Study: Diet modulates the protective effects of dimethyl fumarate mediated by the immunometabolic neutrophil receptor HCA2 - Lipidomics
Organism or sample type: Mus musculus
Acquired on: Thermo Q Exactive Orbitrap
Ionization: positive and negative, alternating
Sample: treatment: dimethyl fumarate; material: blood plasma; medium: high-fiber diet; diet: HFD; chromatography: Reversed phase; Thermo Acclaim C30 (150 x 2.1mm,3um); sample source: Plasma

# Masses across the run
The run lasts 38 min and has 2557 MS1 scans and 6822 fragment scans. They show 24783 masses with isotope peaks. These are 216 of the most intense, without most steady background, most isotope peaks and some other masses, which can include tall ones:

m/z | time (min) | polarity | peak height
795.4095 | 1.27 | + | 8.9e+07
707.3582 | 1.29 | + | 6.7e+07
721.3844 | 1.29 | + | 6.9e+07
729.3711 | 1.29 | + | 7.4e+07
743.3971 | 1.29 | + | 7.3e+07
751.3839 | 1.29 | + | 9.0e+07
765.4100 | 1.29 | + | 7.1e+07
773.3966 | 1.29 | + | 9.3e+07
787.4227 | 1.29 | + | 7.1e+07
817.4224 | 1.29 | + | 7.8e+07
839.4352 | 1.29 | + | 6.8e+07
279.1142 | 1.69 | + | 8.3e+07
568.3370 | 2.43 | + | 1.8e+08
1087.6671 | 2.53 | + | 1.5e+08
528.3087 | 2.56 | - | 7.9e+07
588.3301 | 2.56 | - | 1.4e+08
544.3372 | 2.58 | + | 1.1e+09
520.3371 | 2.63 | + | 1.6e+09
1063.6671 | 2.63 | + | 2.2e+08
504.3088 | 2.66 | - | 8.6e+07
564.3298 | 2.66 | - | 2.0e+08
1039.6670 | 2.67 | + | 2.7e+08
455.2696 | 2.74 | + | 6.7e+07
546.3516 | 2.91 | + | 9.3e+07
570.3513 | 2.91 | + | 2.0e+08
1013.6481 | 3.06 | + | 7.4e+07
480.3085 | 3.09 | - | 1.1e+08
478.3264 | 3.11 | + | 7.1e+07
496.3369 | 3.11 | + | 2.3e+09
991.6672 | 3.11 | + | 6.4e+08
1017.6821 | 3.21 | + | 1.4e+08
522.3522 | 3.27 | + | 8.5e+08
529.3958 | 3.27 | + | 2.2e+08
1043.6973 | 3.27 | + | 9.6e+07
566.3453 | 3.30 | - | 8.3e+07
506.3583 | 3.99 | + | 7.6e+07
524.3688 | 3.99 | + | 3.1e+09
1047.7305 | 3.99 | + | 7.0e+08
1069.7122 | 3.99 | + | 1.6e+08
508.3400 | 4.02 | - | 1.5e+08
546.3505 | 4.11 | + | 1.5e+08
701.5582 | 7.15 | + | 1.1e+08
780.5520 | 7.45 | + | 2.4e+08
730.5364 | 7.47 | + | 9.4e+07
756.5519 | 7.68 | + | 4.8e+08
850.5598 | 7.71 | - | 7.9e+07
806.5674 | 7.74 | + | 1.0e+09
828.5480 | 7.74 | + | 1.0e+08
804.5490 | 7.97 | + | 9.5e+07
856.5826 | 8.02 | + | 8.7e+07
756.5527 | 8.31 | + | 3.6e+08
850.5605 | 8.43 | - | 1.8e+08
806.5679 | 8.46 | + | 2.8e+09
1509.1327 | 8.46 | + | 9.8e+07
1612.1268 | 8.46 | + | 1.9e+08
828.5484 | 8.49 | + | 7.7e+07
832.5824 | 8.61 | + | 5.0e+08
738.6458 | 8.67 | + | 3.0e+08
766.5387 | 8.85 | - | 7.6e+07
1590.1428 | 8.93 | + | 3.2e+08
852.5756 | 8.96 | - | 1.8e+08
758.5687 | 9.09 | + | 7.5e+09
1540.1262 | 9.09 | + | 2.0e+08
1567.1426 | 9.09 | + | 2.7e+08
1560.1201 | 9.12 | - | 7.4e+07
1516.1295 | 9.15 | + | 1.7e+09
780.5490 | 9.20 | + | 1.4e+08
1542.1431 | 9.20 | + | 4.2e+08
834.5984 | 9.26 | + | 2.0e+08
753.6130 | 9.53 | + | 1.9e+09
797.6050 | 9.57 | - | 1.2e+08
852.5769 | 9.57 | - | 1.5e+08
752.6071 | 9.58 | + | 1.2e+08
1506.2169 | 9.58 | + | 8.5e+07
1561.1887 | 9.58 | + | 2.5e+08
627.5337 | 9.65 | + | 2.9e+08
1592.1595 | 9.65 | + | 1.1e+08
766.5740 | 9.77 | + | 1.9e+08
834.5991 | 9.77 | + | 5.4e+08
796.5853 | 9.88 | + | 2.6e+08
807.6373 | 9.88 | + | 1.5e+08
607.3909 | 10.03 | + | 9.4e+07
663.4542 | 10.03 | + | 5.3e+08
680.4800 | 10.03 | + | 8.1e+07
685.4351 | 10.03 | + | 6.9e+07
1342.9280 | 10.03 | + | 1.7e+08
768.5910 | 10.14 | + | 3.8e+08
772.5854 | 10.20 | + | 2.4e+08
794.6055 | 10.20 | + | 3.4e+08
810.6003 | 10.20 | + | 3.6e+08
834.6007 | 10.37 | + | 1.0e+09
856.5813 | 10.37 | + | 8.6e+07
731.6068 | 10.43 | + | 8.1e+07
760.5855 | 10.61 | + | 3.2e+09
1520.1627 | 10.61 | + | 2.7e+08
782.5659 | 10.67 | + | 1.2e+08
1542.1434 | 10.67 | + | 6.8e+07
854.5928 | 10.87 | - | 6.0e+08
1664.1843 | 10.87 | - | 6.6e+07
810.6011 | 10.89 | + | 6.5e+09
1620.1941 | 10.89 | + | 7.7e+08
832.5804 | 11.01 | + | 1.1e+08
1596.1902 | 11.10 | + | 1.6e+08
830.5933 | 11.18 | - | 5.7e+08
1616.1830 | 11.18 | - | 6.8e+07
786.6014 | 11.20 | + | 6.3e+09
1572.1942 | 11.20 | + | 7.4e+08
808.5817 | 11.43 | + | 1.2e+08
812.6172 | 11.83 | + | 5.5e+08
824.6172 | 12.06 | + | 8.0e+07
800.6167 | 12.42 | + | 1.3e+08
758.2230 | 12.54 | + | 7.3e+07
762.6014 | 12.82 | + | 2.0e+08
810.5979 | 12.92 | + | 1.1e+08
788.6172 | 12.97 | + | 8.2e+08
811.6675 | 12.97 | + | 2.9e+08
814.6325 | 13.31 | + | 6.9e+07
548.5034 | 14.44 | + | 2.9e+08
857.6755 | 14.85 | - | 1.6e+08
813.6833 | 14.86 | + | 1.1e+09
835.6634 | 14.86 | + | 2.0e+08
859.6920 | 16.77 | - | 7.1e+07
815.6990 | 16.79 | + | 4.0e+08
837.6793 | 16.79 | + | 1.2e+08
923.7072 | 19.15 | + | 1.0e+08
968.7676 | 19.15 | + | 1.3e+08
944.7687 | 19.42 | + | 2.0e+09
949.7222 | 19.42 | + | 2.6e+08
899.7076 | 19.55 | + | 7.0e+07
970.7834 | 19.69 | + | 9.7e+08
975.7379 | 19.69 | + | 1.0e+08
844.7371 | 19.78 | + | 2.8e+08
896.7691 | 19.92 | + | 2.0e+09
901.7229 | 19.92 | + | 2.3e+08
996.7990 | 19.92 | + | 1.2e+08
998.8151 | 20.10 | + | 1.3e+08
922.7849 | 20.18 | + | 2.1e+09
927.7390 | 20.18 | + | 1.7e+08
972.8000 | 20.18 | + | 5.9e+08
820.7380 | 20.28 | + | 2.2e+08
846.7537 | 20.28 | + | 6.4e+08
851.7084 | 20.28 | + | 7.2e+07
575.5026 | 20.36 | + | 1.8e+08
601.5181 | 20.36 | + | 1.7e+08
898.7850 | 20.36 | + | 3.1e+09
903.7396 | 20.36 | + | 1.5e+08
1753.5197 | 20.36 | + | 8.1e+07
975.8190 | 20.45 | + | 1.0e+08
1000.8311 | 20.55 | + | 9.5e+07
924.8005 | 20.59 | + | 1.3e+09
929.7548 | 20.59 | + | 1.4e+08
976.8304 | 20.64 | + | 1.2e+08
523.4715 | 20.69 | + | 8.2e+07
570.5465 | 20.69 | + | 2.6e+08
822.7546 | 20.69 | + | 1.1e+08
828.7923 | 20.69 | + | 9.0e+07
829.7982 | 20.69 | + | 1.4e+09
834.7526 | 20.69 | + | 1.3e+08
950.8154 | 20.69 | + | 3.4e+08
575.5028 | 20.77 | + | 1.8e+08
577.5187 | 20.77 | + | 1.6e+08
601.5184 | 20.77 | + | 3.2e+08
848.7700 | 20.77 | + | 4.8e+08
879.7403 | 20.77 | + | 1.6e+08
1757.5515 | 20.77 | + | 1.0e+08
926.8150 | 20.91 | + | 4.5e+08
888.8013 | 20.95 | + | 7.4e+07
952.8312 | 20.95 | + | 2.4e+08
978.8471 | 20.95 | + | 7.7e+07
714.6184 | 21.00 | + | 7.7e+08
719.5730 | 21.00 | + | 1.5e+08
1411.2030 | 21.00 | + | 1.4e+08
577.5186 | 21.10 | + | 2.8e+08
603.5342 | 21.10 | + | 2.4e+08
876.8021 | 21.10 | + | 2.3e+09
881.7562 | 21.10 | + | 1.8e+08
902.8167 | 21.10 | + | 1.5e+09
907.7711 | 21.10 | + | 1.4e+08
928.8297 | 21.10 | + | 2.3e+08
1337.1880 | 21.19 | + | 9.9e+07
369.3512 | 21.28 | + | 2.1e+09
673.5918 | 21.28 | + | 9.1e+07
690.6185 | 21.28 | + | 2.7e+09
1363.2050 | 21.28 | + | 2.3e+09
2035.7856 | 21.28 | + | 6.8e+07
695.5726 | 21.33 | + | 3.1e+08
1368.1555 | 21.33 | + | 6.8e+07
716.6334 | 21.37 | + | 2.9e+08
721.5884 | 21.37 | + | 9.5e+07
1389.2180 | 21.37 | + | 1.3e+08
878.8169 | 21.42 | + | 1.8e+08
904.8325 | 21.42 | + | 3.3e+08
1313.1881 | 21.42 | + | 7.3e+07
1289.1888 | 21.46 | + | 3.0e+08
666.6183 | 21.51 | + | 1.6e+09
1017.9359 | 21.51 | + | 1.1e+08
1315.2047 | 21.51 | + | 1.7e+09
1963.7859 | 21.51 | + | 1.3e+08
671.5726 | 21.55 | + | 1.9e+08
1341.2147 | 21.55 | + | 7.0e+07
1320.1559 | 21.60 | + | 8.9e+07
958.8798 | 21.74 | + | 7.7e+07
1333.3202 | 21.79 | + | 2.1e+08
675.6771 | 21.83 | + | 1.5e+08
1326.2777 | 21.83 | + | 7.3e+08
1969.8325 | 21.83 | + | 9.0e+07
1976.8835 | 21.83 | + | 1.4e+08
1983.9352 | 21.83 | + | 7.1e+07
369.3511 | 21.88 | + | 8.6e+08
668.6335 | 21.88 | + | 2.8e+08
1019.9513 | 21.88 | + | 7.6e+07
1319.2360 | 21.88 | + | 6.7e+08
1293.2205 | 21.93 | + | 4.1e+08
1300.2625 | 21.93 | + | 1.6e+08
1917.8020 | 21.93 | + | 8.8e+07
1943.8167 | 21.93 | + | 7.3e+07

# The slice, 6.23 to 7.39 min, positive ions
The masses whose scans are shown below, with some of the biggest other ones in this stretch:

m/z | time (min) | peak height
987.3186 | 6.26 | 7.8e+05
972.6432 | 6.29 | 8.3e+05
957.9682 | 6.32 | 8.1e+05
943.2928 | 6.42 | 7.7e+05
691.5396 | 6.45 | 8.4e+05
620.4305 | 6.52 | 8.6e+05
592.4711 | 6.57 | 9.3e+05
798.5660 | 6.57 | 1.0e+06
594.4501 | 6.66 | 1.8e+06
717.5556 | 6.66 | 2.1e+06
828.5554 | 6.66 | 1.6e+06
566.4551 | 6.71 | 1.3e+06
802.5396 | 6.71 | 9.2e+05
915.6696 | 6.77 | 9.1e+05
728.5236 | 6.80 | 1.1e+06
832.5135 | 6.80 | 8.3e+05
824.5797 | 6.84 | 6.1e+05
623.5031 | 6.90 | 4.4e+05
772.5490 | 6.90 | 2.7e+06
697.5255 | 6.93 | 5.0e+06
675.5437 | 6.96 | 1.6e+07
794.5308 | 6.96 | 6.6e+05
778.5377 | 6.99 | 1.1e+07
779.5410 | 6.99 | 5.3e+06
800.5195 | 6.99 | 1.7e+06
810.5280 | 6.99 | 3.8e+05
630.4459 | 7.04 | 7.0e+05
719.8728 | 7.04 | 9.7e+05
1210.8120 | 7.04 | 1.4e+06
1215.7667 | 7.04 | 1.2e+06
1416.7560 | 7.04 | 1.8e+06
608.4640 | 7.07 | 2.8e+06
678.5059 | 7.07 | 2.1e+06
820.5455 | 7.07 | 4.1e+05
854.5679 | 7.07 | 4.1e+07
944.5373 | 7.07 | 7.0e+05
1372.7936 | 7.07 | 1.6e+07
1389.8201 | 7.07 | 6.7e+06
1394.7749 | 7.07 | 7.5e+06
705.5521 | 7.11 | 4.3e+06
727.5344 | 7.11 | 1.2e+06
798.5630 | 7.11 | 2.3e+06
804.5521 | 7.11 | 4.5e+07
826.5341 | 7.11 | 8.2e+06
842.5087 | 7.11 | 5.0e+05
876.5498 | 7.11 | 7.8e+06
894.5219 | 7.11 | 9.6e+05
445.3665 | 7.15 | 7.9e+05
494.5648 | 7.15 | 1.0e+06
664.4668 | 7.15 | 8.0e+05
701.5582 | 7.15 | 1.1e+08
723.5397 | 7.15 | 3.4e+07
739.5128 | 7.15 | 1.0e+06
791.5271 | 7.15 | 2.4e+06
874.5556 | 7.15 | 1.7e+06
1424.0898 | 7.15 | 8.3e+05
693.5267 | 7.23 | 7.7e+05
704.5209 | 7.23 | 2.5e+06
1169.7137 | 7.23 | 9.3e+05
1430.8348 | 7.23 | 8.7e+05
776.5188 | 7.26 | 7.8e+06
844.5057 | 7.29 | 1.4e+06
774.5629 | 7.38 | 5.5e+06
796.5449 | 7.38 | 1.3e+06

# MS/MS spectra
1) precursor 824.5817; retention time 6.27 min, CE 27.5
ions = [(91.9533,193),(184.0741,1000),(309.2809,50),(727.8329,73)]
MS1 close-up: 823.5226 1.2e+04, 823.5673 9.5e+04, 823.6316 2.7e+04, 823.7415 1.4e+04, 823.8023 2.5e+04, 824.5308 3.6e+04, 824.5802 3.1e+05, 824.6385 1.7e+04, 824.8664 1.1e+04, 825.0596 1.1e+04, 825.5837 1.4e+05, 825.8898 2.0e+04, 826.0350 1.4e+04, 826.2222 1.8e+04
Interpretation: Ion C46H83NO9P+, likely [M+H]+ of C46H82NO9P; structure open. Estimated probability 0.86.
Peak formulas, by exact mass:
309.2809 = C20H37O2+
184.0741 = C5H15NO4P+

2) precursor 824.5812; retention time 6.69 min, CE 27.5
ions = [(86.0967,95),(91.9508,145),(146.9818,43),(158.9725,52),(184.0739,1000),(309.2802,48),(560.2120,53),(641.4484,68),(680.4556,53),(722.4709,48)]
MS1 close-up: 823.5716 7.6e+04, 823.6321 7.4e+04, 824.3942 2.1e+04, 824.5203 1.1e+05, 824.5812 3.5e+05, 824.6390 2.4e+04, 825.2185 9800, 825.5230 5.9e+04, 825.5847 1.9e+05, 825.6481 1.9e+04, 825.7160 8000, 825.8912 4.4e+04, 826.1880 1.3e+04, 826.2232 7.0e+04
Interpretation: Probably PC 38:5;O, C46H82NO9P, as [M+H]+. A better scan would help confirm this. Estimated probability 0.77.
Peak formulas, by exact mass:
309.2802 = C20H37O2+
184.0739 = C5H15NO4P+
86.0967 = C5H12N+

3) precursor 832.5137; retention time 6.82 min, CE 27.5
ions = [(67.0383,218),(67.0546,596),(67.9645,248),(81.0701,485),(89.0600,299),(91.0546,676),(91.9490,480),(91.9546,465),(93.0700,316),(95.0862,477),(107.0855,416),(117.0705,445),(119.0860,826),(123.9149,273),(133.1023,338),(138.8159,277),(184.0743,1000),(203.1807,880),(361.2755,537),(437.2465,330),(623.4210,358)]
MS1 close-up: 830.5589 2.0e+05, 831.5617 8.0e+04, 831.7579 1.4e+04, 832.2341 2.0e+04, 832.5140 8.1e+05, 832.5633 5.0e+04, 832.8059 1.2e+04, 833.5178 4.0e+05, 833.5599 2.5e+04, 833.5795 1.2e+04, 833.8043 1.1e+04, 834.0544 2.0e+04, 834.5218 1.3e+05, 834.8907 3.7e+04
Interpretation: Tentatively the lipid PS 40:8 (C46H74NO10P, [M+H]+). Estimated probability 0.50.
Peak formulas, by exact mass:
361.2755 = C23H37O3+
203.1807 = C15H23+
184.0743 = C5H15NO4P+
133.1023 = C10H13+
119.0860 = C9H11+
117.0705 = C9H9+
107.0855 = C8H11+
95.0862 = C7H11+
93.0700 = C7H9+
91.0546 = C7H7+
81.0701 = C6H9+
67.0546 = C5H7+

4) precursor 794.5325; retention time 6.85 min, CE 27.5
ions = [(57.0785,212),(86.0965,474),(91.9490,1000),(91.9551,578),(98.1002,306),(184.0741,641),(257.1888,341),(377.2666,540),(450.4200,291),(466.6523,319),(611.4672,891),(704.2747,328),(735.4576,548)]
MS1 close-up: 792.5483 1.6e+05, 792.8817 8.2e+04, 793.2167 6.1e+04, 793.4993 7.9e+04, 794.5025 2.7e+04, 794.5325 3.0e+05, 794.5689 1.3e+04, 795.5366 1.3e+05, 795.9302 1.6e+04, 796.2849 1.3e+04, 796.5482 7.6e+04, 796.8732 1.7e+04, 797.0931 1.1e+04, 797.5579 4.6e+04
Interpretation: Tentative composition C42H78NNaO9P+. Estimated probability 0.66.
Peak formulas, by exact mass:
735.4576 = C39H69NaO9P+
377.2666 = C21H38NaO4+
257.1888 = C16H26NaO+
86.0965 = C5H12N+

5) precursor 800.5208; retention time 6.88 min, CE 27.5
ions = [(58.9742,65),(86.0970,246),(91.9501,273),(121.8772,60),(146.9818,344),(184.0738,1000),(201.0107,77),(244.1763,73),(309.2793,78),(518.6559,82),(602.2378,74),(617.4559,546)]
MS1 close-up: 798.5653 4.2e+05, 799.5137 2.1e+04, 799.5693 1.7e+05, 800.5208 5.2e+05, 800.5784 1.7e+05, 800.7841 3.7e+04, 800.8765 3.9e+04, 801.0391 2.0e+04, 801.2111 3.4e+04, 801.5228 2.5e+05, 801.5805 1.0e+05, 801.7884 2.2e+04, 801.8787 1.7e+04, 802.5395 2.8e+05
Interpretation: Tentative composition C44H76NNaO8P+. Estimated probability 0.81. Class: Glycerophospholipids.
Peak formulas, by exact mass:
146.9818 = C2H5NaO4P+
86.0970 = C5H12N+

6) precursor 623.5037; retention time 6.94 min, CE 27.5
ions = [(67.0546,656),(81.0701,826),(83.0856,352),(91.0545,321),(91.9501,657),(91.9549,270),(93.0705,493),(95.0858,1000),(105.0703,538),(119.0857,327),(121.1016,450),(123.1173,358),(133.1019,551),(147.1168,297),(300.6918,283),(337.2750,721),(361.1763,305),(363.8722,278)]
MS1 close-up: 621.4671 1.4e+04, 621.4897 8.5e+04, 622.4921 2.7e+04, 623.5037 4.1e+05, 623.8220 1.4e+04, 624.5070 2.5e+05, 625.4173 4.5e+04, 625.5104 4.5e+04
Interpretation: Tentative composition C41H67O4+.
Peak formulas, by exact mass:
337.2750 = C21H37O3+
147.1168 = C11H15+
133.1019 = C10H13+
123.1173 = C9H15+
121.1016 = C9H13+
119.0857 = C9H11+
105.0703 = C8H9+
95.0858 = C7H11+
93.0705 = C7H9+
91.0545 = C7H7+
83.0856 = C6H11+
81.0701 = C6H9+
67.0546 = C5H7+

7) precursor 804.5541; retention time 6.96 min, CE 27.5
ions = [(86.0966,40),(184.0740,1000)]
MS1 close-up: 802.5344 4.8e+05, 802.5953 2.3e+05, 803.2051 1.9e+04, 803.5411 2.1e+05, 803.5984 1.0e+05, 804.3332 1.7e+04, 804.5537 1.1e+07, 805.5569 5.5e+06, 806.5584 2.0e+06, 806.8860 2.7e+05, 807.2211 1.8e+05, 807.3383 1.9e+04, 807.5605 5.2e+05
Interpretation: [M+H]+ of PC 38:7, C46H78NO8P. Estimated probability 1.00.
Peak formulas, by exact mass:
184.0740 = C5H15NO4P+
86.0966 = C5H12N+

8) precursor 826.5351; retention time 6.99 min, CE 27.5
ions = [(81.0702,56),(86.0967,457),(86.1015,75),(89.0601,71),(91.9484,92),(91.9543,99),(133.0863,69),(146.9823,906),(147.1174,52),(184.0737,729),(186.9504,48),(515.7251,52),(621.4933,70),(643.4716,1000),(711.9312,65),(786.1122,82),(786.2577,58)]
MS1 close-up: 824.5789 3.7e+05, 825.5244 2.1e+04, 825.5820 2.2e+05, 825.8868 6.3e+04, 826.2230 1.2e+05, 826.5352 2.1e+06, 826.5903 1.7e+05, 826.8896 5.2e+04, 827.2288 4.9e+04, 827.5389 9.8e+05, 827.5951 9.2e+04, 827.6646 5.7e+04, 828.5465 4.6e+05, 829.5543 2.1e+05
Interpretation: Elutes with scan 7, and together they fit one molecule, C46H78NO8P, as [M+H]+ there and [M+Na]+ here. The ion is then C46H78NNaO8P+.
Peak formulas, by exact mass:
147.1174 = C11H15+
146.9823 = C2H5NaO4P+
86.0967 = C5H12N+
81.0702 = C6H9+

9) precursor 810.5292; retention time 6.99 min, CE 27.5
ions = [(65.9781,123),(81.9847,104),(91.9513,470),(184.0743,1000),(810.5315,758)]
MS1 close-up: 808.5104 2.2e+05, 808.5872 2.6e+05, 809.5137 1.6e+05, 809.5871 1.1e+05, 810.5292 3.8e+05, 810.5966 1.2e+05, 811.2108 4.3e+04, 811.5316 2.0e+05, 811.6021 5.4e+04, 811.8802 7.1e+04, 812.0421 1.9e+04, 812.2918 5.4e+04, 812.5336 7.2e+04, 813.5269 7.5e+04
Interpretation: Tentative composition C44H77NO10P+. Estimated probability 0.53. Class: Glycerophospholipids.
Peak formulas, by exact mass:
810.5315 = C44H77NO10P+ (precursor)
184.0743 = C5H15NO4P+

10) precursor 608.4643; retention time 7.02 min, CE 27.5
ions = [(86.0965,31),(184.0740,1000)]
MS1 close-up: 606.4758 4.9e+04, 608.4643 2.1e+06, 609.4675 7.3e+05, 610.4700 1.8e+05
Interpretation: Ion C32H67NO7P+, likely [M+H]+ of C32H66NO7P; structure open. Estimated probability 0.99. Class: Glycerophospholipids.
Peak formulas, by exact mass:
184.0740 = C5H15NO4P+

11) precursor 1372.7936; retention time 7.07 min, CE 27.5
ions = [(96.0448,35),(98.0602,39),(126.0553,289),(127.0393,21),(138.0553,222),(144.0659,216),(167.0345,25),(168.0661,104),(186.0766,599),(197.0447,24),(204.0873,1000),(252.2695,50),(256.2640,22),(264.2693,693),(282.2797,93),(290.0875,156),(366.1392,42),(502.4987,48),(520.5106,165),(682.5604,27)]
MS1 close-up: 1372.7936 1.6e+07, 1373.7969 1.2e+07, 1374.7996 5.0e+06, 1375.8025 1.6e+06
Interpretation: Tentatively CCCCCCCCCCCCCC=CC(O)C(COC1OC(CO)C(OC2OC(CO)C(OC3OC(CO)C(O)C(O)C3NC(C)=O)C(OC3(C(=O)O)CC(O)C(NC(=O)CO)C(C(O)C(O)CO)O3)C2O)C(O)C1O)NC(=O)CCCCCCCCCCCCCCC or a related isomer (C65H117N3O27, [M+H]+). Estimated probability 0.52. Class: Sphingolipids.
Structure candidates for C65H117N3O27 [M+H]+, most likely first:
CCCCCCCCCCCCCC=CC(O)C(COC1OC(CO)C(OC2OC(CO)C(OC3OC(CO)C(O)C(O)C3NC(C)=O)C(OC3(C(=O)O)CC(O)C(NC(=O)CO)C(C(O)C(O)CO)O3)C2O)C(O)C1O)NC(=O)CCCCCCCCCCCCCCC, p=38%
none of these, p=62%
Peak formulas, by exact mass:
290.0875 = C11H16NO8+
282.2797 = C18H36NO+
264.2693 = C18H34N+
252.2695 = C17H34N+
204.0873 = C8H14NO5+
186.0766 = C8H12NO4+
168.0661 = C8H10NO3+
144.0659 = C6H10NO3+
138.0553 = C7H8NO2+
126.0553 = C6H8NO2+

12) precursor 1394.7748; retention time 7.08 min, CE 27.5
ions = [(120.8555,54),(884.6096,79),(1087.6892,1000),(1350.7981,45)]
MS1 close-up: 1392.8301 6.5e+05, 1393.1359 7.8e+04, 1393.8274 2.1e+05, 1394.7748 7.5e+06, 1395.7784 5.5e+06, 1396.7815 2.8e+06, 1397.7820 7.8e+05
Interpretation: Elutes with scan 11, and the two masses fit one molecule, C65H117N3O27, as [M+H]+ there and [M+Na]+ here. Tentatively CCCCCCCCCCCCCC=CC(O)C(COC1OC(CO)C(OC2OC(CO)C(OC3OC(CO)C(O)C(O)C3NC(C)=O)C(OC3(C(=O)O)CC(O)C(NC(=O)CO)C(C(O)C(O)CO)O3)C2O)C(O)C1O)NC(=O)CCCCCCCCCCCCCCC or a related isomer (C65H117N3O27, [M+Na]+). Estimated probability 0.51.
Structure candidates for C65H117N3O27 [M+Na]+, most likely first:
CCCCCCCCCCCCCC=CC(O)C(COC1OC(CO)C(OC2OC(CO)C(OC3OC(CO)C(O)C(O)C3NC(C)=O)C(OC3(C(=O)O)CC(O)C(NC(=O)CO)C(C(O)C(O)CO)O3)C2O)C(O)C1O)NC(=O)CCCCCCCCCCCCCCC, p=30%
none of these, p=70%
Peak formulas, by exact mass:
1350.7981 = C64H117N3NaO25+

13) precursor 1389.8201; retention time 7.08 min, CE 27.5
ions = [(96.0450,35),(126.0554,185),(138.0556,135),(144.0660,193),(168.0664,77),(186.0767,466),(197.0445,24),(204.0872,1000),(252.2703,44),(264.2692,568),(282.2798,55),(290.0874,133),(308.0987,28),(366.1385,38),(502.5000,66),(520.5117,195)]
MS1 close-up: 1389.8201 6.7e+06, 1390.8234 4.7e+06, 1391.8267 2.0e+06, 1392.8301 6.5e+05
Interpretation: Elutes with scan 11, and the two masses fit one molecule, C65H117N3O27, as [M+H]+ there and [M+NH4]+ here. Tentatively CCCCCCCCCCCCCC=CC(O)C(COC1OC(CO)C(OC2OC(CO)C(OC3OC(CO)C(O)C(O)C3NC(C)=O)C(OC3(C(=O)O)CC(O)C(NC(=O)CO)C(C(O)C(O)CO)O3)C2O)C(O)C1O)NC(=O)CCCCCCCCCCCCCCC or a related isomer (C65H117N3O27, [M+NH4]+). Estimated probability 0.50.
Structure candidates for C65H117N3O27 [M+NH4]+, most likely first:
CCCCCCCCCCCCCC=CC(O)C(COC1OC(CO)C(OC2OC(CO)C(OC3OC(CO)C(O)C(O)C3NC(C)=O)C(OC3(C(=O)O)CC(O)C(NC(=O)CO)C(C(O)C(O)CO)O3)C2O)C(O)C1O)NC(=O)CCCCCCCCCCCCCCC, p=17%
none of these, p=83%
Peak formulas, by exact mass:
502.5000 = C34H64NO+
290.0874 = C11H16NO8+
282.2798 = C18H36NO+
264.2692 = C18H34N+
252.2703 = C17H34N+
204.0872 = C8H14NO5+
186.0767 = C8H12NO4+
168.0664 = C8H10NO3+
144.0660 = C6H10NO3+
138.0556 = C7H8NO2+
126.0554 = C6H8NO2+

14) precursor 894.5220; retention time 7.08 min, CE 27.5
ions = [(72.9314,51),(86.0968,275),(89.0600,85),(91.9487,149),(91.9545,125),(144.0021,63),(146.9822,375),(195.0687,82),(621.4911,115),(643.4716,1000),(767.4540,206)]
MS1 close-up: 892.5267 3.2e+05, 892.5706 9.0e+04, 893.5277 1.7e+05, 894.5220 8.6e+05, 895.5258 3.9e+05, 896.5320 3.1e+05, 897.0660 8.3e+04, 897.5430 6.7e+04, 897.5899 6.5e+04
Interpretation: Small ions: 89.0600 C4H9O2+, 86.0968 C5H12N+. Often a marker: 86.0968 (leucine or isoleucine immonium); isomers are possible.

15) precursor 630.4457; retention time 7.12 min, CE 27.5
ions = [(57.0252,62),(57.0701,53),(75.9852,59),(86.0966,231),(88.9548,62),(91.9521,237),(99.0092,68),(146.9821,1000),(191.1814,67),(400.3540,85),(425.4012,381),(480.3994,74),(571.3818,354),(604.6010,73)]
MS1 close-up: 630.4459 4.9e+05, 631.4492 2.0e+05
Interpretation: Comes out with scan 10, and together they fit one molecule, C32H66NO7P, as [M+H]+ there and [M+Na]+ here. That would make the ion C32H66NNaO7P+.
Peak formulas, by exact mass:
425.4012 = C27H53O3+
191.1814 = C14H23+
146.9821 = C2H5NaO4P+
99.0092 = C4H3O3+
86.0966 = C5H12N+
57.0701 = C4H9+

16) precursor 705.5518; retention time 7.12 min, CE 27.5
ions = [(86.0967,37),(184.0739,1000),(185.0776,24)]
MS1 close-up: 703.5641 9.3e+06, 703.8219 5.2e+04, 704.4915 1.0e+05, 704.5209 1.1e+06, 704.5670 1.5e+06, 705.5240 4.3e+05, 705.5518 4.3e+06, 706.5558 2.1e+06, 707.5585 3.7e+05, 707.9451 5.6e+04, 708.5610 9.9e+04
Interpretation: Ion C38H78N2O7P+, likely [M+H]+ of C38H77N2O7P; structure open. Estimated probability 0.74.
Peak formulas, by exact mass:
184.0739 = C5H15NO4P+

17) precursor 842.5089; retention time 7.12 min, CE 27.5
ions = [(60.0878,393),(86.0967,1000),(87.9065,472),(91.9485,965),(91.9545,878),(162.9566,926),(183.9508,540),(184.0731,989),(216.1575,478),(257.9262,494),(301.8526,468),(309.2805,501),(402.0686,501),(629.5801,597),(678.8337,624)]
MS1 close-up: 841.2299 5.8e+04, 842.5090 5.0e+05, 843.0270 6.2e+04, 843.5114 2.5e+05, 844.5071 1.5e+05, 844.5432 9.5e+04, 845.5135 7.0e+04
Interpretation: Appears at about the same time as scan 7, and together they fit one molecule, C46H78NO8P, as [M+H]+ there and [M+K]+ here. That would make the ion C46H78KNO8P+.

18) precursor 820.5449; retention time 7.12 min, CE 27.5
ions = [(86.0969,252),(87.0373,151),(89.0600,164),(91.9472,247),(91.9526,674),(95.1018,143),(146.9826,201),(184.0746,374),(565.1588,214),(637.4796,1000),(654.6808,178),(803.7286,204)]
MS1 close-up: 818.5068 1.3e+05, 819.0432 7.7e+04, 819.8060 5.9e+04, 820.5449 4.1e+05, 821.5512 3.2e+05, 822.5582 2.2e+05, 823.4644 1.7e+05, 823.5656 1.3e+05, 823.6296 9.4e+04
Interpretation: Tentative composition C44H80NNaO9P+. A better scan would help confirm this. Estimated probability 0.70.
Peak formulas, by exact mass:
146.9826 = C2H5NaO4P+
86.0969 = C5H12N+

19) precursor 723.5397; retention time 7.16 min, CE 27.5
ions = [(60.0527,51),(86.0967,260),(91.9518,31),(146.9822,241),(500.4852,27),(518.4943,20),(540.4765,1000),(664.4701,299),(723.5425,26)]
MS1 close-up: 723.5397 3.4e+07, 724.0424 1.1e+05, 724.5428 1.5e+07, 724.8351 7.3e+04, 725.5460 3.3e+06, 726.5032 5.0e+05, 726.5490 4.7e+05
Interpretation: [M+Na]+ of SM 34:2;O2, C39H77N2O6P. Estimated probability 0.99.
Peak formulas, by exact mass:
723.5425 = C39H77N2NaO6P+ (precursor)
664.4701 = C36H68NNaO6P+
146.9822 = C2H5NaO4P+
86.0967 = C5H12N+

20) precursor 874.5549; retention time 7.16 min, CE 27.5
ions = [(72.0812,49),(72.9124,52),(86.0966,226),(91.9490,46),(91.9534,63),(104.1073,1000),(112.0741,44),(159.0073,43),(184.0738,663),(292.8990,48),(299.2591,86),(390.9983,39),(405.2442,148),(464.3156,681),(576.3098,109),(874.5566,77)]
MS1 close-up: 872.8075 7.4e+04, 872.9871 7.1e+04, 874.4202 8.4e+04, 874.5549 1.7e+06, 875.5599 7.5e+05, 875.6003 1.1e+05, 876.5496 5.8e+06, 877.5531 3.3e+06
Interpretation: Small ions: 104.1073 C5H14NO+, 86.0966 C5H12N+. Often a marker: 104.1073 (choline); isomers are possible.

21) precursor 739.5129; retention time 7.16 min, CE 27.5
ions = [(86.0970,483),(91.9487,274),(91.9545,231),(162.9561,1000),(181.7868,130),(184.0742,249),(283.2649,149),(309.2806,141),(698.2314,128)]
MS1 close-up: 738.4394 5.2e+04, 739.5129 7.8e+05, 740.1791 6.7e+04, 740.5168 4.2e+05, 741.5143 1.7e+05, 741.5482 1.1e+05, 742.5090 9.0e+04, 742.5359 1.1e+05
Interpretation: Comes out with scan 19, and the two masses fit one molecule, C39H77N2O6P, as [M+Na]+ there and [M+K]+ here. Probably SM 34:2;O2, C39H77N2O6P, as [M+K]+. This ion alone may not settle the call. Estimated probability 0.79.
Peak formulas, by exact mass:
309.2806 = C20H37O2+
283.2649 = C18H35O2+
162.9561 = C2H5KO4P+
86.0970 = C5H12N+

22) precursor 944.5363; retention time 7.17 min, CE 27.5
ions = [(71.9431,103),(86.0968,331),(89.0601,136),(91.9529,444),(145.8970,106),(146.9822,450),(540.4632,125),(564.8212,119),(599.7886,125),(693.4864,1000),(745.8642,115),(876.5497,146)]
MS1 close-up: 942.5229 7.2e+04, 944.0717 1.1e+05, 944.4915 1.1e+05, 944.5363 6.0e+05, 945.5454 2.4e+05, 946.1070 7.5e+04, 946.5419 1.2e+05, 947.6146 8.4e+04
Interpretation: Small ions: 89.0601 C4H9O2+, 86.0968 C5H12N+. Often a marker: 86.0968 (leucine or isoleucine immonium); isomers are possible.

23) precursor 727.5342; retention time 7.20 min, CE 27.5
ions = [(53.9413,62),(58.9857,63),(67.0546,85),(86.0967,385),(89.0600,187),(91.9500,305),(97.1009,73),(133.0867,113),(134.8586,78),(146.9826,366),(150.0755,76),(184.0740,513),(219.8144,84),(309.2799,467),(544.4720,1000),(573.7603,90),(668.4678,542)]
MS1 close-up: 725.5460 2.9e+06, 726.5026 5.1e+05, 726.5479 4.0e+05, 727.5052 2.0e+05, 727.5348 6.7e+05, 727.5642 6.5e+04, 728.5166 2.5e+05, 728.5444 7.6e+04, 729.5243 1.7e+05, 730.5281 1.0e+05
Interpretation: Elutes with scan 16, and the two masses fit one molecule, C38H77N2O7P, as [M+H]+ there and [M+Na]+ here. Probably SM 33:1;O3, C38H77N2O7P, as [M+Na]+. Estimated probability 0.80.
Peak formulas, by exact mass:
668.4678 = C35H68NNaO7P+
309.2799 = C20H37O2+
150.0755 = C5H12NO4+
146.9826 = C2H5NaO4P+
97.1009 = C7H13+
86.0967 = C5H12N+
67.0546 = C5H7+

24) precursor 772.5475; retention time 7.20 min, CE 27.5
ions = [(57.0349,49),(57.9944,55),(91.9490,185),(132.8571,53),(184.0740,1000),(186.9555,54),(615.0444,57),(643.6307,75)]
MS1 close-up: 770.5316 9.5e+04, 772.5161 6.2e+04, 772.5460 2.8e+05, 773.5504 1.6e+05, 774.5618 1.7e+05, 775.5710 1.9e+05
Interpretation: Probably PC 34:3;O, C42H78NO9P, as [M+H]+. Estimated probability 0.80.
Peak formulas, by exact mass:
184.0740 = C5H15NO4P+
57.0349 = C3H5O+

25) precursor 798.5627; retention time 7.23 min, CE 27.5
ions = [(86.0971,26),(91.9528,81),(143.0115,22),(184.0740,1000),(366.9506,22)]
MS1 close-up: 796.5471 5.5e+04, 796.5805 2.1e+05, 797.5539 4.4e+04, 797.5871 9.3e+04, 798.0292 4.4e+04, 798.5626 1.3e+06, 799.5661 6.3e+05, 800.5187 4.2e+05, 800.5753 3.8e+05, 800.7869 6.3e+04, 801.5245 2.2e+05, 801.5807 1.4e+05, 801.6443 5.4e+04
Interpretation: Probably PC 36:4;O, C44H80NO9P, as [M+H]+. Estimated probability 0.86.
Peak formulas, by exact mass:
184.0740 = C5H15NO4P+

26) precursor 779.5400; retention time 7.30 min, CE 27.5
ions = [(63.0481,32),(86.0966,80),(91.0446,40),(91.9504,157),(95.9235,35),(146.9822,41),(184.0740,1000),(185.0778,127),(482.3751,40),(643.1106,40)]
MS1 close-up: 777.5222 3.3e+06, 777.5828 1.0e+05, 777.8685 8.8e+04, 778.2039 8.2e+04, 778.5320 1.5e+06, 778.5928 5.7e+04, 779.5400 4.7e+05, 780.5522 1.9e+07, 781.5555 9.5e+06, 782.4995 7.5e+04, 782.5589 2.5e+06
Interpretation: [M+H]+ of PC 36:6, C44H76NO8P. What was isolated is the M+1 isotope of that ion. Estimated probability 0.93.

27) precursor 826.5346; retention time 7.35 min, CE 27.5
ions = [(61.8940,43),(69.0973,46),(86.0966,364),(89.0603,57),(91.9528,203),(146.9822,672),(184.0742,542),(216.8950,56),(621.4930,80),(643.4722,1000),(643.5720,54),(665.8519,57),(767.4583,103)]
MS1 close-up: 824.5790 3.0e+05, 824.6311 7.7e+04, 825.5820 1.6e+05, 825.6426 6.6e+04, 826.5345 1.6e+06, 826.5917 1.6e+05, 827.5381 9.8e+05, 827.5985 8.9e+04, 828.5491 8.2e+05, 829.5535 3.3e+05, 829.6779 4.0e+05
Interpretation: This mass peaks at the same time as that of scan 7, and together they fit one molecule, C46H78NO8P, as [M+H]+ there and [M+Na]+ here. So this ion is probably C46H78NNaO8P+.
Peak formulas, by exact mass:
146.9822 = C2H5NaO4P+
86.0966 = C5H12N+

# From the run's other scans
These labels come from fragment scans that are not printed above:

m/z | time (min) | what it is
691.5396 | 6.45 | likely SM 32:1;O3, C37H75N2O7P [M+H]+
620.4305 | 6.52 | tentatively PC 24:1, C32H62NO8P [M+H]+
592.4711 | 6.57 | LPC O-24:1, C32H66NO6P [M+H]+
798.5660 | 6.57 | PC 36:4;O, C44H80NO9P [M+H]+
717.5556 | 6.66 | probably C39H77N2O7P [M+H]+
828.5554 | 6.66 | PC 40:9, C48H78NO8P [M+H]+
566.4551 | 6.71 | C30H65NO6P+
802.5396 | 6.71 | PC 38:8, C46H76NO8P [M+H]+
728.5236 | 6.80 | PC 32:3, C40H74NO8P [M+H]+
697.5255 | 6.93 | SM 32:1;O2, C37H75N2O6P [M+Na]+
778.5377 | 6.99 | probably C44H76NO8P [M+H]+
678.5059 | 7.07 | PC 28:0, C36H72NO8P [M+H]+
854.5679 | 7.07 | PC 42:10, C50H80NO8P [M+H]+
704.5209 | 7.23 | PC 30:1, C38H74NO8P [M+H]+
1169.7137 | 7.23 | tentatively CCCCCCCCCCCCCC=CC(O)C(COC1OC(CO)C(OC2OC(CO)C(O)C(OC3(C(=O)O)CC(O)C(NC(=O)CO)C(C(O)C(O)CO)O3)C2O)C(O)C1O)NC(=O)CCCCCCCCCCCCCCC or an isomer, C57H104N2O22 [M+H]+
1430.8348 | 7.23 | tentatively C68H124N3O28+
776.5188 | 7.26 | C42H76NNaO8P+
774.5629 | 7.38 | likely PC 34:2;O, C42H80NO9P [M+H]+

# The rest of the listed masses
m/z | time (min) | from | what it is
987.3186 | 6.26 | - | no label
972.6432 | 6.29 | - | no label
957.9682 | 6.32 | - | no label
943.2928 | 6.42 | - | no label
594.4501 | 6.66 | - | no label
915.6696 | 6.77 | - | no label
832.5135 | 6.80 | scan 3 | tentatively PS 40:8, C46H74NO10P [M+H]+
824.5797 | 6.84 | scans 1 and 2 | likely PC 38:5;O, C46H82NO9P [M+H]+
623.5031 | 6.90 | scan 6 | tentatively C41H67O4+
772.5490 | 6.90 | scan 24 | likely PC 34:3;O, C42H78NO9P [M+H]+
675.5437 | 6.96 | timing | probably [M+H]+ of the molecule that gives 697.5255 (SM 32:1;O2)
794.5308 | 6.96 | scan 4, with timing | probably [M+Na]+ of the molecule that gives 772.5490 (likely PC 34:3;O)
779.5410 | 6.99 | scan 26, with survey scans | probably an isotope peak of 778.5377
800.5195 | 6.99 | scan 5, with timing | probably [M+Na]+ of the molecule that gives 778.5377 (C44H76NO8P)
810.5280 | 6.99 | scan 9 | tentatively C44H77NO10P+
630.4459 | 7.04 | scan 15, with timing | probably [M+Na]+ of the molecule that gives 608.4640 (C32H66NO7P)
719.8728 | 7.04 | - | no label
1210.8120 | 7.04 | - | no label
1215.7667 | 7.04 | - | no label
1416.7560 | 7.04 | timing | probably [M+2Na-H]+ of the molecule that gives 1372.7936 (C65H117N3O27)
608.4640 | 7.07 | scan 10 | probably C32H66NO7P [M+H]+
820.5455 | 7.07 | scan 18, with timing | probably [M+Na]+ of the molecule that gives 798.5630 (likely PC 36:4;O)
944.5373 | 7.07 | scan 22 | no label
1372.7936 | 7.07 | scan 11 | tentatively CCCCCCCCCCCCCC=CC(O)C(COC1OC(CO)C(OC2OC(CO)C(OC3OC(CO)C(O)C(O)C3NC(C)=O)C(OC3(C(=O)O)CC(O)C(NC(=O)CO)C(C(O)C(O)CO)O3)C2O)C(O)C1O)NC(=O)CCCCCCCCCCCCCCC or an isomer, C65H117N3O27 [M+H]+
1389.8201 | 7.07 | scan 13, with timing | probably [M+NH4]+ of the molecule that gives 1372.7936 (C65H117N3O27)
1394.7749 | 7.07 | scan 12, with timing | probably [M+Na]+ of the molecule that gives 1372.7936 (C65H117N3O27)
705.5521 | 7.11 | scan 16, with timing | probably [M+H]+ of the molecule that gives 727.5344 (likely SM 33:1;O3)
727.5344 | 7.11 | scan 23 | likely SM 33:1;O3, C38H77N2O7P [M+Na]+
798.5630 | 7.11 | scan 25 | likely PC 36:4;O, C44H80NO9P [M+H]+
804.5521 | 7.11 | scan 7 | PC 38:7, C46H78NO8P [M+H]+
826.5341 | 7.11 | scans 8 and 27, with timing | probably [M+Na]+ of the molecule that gives 804.5521 (PC 38:7)
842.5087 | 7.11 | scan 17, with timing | probably [M+K]+ of the molecule that gives 804.5521 (PC 38:7)
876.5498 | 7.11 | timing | probably [M+Na]+ of the molecule that gives 854.5679 (PC 42:10)
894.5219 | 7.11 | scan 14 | no label
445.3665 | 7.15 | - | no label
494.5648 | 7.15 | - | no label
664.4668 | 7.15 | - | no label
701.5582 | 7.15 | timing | probably [M+H]+ of the molecule that gives 723.5397 (SM 34:2;O2)
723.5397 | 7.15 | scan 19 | SM 34:2;O2, C39H77N2O6P [M+Na]+
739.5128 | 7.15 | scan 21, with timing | probably [M+K]+ of the molecule that gives 723.5397 (SM 34:2;O2)
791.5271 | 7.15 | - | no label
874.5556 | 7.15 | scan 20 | no label
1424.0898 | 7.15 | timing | probably [2M+Na]+ of the molecule that gives 723.5397 (SM 34:2;O2)
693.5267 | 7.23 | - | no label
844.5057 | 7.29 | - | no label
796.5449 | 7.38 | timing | probably [M+Na]+ of the molecule that gives 774.5629 (likely PC 34:2;O)

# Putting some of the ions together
- At 6.90 min, 2 masses probably come from one molecule, likely PC 34:3;O (C42H78NO9P): 772.5490 [M+H]+ and 794.5308 [M+Na]+.
- At 6.93 min, 2 masses probably come from one molecule, SM 32:1;O2 (C37H75N2O6P): 697.5255 [M+Na]+ and 675.5437 [M+H]+.
- At 6.99 min, 2 masses probably come from one molecule, C44H76NO8P: 778.5377 [M+H]+ and 800.5195 [M+Na]+.
- At 7.07 min, 2 masses probably come from one molecule, PC 42:10 (C50H80NO8P): 854.5679 [M+H]+ and 876.5498 [M+Na]+.
- At 7.07 min, 4 masses probably come from one molecule, tentatively CCCCCCCCCCCCCC=CC(O)C(COC1OC(CO)C(OC2OC(CO)C(OC3OC(CO)C(O)C(O)C3NC(C)=O)C(OC3(C(=O)O)CC(O)C(NC(=O)CO)C(C(O)C(O)CO)O3)C2O)C(O)C1O)NC(=O)CCCCCCCCCCCCCCC or an isomer (C65H117N3O27): 1372.7936 [M+H]+, 1394.7749 [M+Na]+, 1389.8201 [M+NH4]+ and 1416.7560 [M+2Na-H]+.
- At 7.07 min, 2 masses probably come from one molecule, C32H66NO7P: 608.4640 [M+H]+ and 630.4459 [M+Na]+.
- At 7.11 min, 3 masses probably come from one molecule, PC 38:7 (C46H78NO8P): 804.5521 [M+H]+, 826.5341 [M+Na]+ and 842.5087 [M+K]+.
- At 7.11 min, 2 masses probably come from one molecule, likely PC 36:4;O (C44H80NO9P): 798.5630 [M+H]+ and 820.5455 [M+Na]+.
- At 7.11 min, 2 masses probably come from one molecule, likely SM 33:1;O3 (C38H77N2O7P): 727.5344 [M+Na]+ and 705.5521 [M+H]+.
- At 7.15 min, 4 masses probably come from one molecule, SM 34:2;O2 (C39H77N2O6P): 723.5397 [M+Na]+, 701.5582 [M+H]+, 739.5128 [M+K]+ and 1424.0898 [2M+Na]+.
- At 7.38 min, 2 masses probably come from one molecule, likely PC 34:2;O (C42H80NO9P): 774.5629 [M+H]+ and 796.5449 [M+Na]+.